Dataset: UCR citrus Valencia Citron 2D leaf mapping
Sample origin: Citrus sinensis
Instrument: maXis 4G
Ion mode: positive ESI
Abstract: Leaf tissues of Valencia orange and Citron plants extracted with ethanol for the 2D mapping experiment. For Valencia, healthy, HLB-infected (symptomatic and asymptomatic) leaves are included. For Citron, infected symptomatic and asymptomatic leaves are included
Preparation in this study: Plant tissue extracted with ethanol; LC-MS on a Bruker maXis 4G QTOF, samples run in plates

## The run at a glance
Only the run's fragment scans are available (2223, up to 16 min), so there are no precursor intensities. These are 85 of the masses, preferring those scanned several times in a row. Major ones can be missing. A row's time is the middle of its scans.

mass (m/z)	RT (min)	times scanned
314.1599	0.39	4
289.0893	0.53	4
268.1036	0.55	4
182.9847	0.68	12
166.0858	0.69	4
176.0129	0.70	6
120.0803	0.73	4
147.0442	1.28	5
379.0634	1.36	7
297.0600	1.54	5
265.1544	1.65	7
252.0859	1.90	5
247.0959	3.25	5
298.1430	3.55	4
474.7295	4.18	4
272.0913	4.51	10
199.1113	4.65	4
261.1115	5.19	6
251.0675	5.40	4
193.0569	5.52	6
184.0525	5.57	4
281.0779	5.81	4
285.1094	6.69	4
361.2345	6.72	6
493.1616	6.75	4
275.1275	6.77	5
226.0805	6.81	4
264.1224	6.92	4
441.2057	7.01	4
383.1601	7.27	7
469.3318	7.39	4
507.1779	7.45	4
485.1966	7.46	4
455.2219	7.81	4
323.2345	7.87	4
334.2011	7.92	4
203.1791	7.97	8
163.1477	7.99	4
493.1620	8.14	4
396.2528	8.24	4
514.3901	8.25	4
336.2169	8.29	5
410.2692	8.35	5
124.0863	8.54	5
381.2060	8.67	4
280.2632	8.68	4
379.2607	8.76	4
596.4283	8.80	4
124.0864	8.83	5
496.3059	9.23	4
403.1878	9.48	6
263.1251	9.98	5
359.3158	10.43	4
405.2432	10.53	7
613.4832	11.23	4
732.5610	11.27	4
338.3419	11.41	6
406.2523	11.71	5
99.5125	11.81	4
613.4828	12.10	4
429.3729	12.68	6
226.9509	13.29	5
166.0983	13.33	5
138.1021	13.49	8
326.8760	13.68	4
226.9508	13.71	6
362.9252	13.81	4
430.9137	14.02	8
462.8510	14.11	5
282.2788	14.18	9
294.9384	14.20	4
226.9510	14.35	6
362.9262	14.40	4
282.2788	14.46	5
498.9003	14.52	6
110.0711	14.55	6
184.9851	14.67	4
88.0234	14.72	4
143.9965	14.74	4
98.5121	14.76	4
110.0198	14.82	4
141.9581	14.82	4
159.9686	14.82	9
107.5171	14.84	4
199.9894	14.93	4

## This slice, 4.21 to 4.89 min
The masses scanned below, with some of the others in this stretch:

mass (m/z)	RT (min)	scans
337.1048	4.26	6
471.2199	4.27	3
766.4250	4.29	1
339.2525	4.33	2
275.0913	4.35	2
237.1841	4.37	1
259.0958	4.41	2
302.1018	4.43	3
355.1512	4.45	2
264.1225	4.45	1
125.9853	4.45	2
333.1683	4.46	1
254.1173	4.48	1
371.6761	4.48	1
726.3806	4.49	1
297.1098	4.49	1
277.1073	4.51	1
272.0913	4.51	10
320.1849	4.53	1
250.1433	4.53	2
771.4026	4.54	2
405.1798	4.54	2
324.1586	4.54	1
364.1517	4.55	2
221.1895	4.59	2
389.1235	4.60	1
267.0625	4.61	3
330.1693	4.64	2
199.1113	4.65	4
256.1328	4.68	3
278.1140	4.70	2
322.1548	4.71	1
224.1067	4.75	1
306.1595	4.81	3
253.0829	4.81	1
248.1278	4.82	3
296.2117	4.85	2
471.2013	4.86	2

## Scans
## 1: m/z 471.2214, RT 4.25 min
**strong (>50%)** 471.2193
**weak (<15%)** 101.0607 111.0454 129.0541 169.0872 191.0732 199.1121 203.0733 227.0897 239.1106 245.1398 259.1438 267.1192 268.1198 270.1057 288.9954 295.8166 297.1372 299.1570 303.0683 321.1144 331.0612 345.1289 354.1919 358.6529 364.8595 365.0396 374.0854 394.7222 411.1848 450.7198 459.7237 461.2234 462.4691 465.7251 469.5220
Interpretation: Ion C21H36NaO10+, likely [M+Na]+ of C21H36O10; structure open. A better scan would help confirm this. (p = 0.82).
Annotated peaks:
- 471.2193: precursor
- 331.0612: C11H16NaO10+ loss of C10H20
- 321.1144: C11H22NaO9+ loss of C10H14O
- 267.1192: C12H20NaO5+
- 239.1106: C9H19O7+
- 227.0897: C11H15O5+
- 199.1121: C14H15O+
- 129.0541: C6H9O3+

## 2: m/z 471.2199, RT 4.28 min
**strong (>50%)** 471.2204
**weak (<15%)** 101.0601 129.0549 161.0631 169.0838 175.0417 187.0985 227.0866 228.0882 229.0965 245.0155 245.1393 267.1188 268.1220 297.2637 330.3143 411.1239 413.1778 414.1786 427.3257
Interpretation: Best ion formula, uncertain: C21H36NaO10+. A better scan would help confirm this.

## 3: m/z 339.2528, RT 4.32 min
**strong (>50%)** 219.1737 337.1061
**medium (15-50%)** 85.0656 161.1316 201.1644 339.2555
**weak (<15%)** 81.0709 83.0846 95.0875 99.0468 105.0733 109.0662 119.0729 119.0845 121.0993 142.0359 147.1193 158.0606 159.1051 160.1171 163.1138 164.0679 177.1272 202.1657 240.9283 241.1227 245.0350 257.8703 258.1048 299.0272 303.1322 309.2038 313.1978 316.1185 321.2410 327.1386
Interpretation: Composition C20H35O4+; not identified further.

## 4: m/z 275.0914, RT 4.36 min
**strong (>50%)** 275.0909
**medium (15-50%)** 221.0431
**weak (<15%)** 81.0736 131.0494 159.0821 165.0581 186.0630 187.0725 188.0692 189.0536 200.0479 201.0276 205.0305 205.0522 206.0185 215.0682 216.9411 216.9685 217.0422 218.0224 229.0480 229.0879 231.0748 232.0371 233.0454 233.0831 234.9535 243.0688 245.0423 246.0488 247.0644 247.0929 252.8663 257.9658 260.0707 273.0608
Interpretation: Composition C15H15O5+; not identified further.

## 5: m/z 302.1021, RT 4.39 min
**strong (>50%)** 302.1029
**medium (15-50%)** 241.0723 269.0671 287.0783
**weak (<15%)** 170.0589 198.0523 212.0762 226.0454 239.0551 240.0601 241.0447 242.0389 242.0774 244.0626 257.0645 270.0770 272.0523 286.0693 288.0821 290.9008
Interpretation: Ion C16H16NO5+, likely [M+H]+ of C16H15NO5; structure open. A better scan would help confirm this. (p = 0.77).
Structure candidates for C16H15NO5 [M+H]+, most likely first:
- Citrusinine I, COc1cc(O)c2c(=O)c3cccc(O)c3n(C)c2c1OC 0.07
- Citpressine I, COc1cc(O)c2c(=O)c3ccc(O)c(OC)c3n(C)c2c1 0.04
- grandisine I, COc1cc(O)c2c(=O)c3ccc(OC)c(O)c3n(C)c2c1 0.03
- COc1cc2c(c(OC)c1O)c(=O)c1cccc(O)c1n2C (in silico) 0.03
- other 0.83
Annotated peaks:
- 302.1029: precursor
- 287.0783: C15H13NO5+•
- 286.0693: C15H12NO5+ loss of CH4
- 269.0671: C15H11NO4+•
- 241.0723: C14H11NO3+•
- 170.0589: C11H8NO+ loss of C5H8O4

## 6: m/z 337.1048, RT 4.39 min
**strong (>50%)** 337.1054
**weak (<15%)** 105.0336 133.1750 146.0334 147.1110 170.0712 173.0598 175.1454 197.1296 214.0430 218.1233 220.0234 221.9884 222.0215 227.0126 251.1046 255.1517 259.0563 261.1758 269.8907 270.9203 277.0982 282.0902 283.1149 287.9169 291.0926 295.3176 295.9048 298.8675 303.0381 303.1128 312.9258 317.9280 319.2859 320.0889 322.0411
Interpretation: Best ion formula, uncertain: C18H18NaO5+. Another ion of the same compound would help confirm this.

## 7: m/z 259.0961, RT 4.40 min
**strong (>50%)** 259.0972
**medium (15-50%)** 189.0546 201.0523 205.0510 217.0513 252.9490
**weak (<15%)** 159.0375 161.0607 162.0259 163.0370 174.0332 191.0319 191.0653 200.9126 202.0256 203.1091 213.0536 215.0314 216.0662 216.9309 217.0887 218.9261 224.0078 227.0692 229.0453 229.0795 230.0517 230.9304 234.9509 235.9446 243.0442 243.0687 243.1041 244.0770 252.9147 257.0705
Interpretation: Composition C15H15O4+; not identified further.

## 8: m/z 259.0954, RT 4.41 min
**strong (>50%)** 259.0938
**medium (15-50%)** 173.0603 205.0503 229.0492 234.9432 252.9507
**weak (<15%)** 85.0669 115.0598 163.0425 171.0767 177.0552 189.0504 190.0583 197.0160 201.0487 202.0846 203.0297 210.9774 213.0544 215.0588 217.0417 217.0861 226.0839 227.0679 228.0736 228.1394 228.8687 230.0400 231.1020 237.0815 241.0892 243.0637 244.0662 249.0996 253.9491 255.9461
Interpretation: Mass differences fit CH4O to 227.0679, C2H6O to 213.0544.

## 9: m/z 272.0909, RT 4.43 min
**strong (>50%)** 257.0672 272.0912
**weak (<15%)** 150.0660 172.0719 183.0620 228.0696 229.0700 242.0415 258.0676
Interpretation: Composition C15H14NO4+; not identified further. A better scan would help confirm this. (p = 0.93).
Annotated peaks:
- 272.0912: precursor
- 257.0672: C14H11NO4+•

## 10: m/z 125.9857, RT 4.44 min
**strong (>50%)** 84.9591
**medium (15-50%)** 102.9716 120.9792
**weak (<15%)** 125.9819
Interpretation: Likely calcium adduct ion: CaC3H4NO2+. (p = 0.65)

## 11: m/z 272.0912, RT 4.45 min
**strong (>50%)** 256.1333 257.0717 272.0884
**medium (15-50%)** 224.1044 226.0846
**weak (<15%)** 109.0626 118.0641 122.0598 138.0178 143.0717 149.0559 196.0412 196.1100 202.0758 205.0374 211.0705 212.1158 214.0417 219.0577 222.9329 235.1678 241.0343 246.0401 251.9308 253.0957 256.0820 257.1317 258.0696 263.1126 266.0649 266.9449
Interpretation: Mass differences fit CH2O2 to 226.0846. Fragments with one fitting formula: 118.0641 C8H8N+.

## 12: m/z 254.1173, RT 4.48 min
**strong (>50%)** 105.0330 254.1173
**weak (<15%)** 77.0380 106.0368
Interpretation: Composition C16H16NO2+; not identified further. (p = 0.98).
Annotated peaks:
- 254.1173: precursor
- 105.0330: C7H5O+ loss of C9H11NO
- 77.0380: C6H5+ loss of C10H11NO2

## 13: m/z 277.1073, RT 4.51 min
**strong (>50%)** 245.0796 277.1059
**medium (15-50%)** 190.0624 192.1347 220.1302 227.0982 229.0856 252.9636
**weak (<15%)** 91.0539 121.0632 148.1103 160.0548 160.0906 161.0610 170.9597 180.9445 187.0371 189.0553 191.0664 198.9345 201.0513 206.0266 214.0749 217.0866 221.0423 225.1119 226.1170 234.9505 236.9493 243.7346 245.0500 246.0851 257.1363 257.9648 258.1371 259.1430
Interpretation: Best ion formula, uncertain: C15H17O5+. (p = 0.84).
Annotated peaks:
- 277.1059: precursor
- 245.0796: C14H13O4+ loss of CH4O
- 229.0856: C14H13O3+ loss of CH4O2
- 217.0866: C13H13O3+ loss of C2H4O2
- 190.0624: C11H10O3+•
- 91.0539: C7H7+ loss of C8H10O5

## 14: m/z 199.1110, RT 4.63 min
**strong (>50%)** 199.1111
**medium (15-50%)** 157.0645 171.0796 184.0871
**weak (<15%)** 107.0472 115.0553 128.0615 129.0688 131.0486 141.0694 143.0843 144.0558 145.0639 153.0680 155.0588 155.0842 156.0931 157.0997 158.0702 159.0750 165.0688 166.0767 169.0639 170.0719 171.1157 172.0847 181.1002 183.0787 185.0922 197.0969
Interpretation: Composition C14H15O+; not identified further. (p = 1.00).
Annotated peaks:
- 199.1111: precursor
- 184.0871: C13H12O+•
- 181.1002: C14H13+ loss of H2O
- 171.1157: C13H15+ loss of CO
- 171.0796: C12H11O+ loss of C2H4
- 170.0719: C12H10O+•
- 169.0639: C12H9O+ loss of C2H6
- 165.0688: C13H9+
- 157.0997: C12H13+ loss of C2H2O
- 157.0645: C11H9O+ loss of C3H6
- 155.0842: C12H11+ loss of C2H4O
- 145.0639: C10H9O+ loss of C4H6
- 143.0843: C11H11+ loss of C3H4O
- 141.0694: C11H9+ loss of C3H6O
- 131.0486: C9H7O+ loss of C5H8
- 129.0688: C10H9+ loss of C4H6O
- 128.0615: C10H8+•

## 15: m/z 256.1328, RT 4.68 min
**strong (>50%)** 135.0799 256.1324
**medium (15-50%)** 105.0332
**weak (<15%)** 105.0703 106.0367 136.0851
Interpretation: Composition C16H18NO2+; not identified further. (p = 1.00). Class: Benzene and substituted derivatives.
Annotated peaks:
- 256.1324: precursor
- 135.0799: C9H11O+ loss of C7H7NO
- 105.0703: C8H9+ loss of C8H9NO2
- 105.0332: C7H5O+ loss of C9H13NO

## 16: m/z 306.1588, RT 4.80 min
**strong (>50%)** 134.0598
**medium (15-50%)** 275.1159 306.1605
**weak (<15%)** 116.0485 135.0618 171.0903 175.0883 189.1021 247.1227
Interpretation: Ion C19H20N3O+, likely [M+H]+ of C19H19N3O; structure open. (p = 1.00).
Annotated peaks:
- 306.1605: precursor
- 275.1159: C18H15N2O+ loss of CH5N
- 247.1227: C17H15N2+ loss of C2H5NO
- 189.1021: C11H13N2O+ loss of C8H7N
- 171.0903: C11H11N2+ loss of C8H9NO
- 134.0598: C8H8NO+ loss of C11H12N2
- 116.0485: C8H6N+ loss of C11H14N2O

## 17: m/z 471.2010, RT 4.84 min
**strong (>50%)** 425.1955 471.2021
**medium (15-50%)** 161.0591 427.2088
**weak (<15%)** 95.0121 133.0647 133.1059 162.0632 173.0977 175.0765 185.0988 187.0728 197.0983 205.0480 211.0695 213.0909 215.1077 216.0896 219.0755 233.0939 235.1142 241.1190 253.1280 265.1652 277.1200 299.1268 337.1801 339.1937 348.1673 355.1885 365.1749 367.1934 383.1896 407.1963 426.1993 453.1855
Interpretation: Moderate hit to Limonin, CC1(C)OC2CC(=O)OCC23C1CC(=O)C1(C)C3CCC2(C)C(c3ccoc3)OC(=O)C3OC321; C26H30O8 as [M+H]+. The formula is firmer than the structure. (Lipids and lipid-like molecules / Prenol lipids).
Annotated peaks:
- 471.2021: precursor
- 427.2088: C25H31O6+ loss of CO2
- 425.1955: C25H29O6+ loss of CH2O2
- 365.1749: C23H25O4+ loss of C3H6O4
- 339.1937: C22H27O3+ loss of C4H4O5
- 337.1801: C22H25O3+ loss of C4H6O5
- 253.1280: C10H21O7+
- 213.0909: C14H13O2+
- 205.0480: C11H9O4+
- 161.0591: C10H9O2+
- 133.0647: C9H9O+
- 95.0121: C5H3O2+

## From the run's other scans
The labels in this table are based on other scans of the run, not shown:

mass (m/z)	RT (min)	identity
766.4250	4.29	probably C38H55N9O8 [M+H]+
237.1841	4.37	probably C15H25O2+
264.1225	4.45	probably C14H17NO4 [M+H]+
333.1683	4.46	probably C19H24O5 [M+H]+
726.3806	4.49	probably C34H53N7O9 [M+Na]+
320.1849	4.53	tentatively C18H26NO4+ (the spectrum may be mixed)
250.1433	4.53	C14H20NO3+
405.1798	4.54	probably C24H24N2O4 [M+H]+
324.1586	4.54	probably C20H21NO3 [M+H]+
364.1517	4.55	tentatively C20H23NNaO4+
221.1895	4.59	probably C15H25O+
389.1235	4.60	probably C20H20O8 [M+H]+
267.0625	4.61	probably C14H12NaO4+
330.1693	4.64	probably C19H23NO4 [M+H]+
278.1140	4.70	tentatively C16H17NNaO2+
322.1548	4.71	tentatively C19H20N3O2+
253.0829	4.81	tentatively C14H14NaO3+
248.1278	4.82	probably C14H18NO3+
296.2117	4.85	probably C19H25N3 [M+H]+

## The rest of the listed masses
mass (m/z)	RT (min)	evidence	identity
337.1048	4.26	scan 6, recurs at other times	tentatively C18H18NaO5+ (perhaps background, or a peak's tail)
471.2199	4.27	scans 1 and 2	probably C21H36O10 [M+Na]+
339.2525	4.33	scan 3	probably C20H35O4+
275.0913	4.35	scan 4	probably C15H15O5+
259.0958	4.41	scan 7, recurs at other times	probably C15H15O4+ (perhaps background, or a peak's tail)
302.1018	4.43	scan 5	probably C16H15NO5 [M+H]+
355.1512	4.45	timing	probably [M+Na]+ of the molecule that gives 333.1683 (C19H24O5)
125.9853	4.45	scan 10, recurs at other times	probably a calcium adduct ion (perhaps background, or a peak's tail)
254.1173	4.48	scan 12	C16H16NO2+
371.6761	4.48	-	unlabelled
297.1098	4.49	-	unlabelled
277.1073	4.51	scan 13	tentatively C15H17O5+
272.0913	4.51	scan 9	probably C15H14NO4+
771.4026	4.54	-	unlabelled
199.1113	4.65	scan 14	C14H15O+
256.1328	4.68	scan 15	C16H18NO2+
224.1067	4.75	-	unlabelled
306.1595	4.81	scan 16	probably C19H19N3O [M+H]+
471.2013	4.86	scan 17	tentatively Limonin or an isomer, C26H30O8 [M+H]+

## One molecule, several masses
- At 4.46 min, 2 masses probably come from one molecule, C19H24O5: 333.1683 [M+H]+ and 355.1512 [M+Na]+.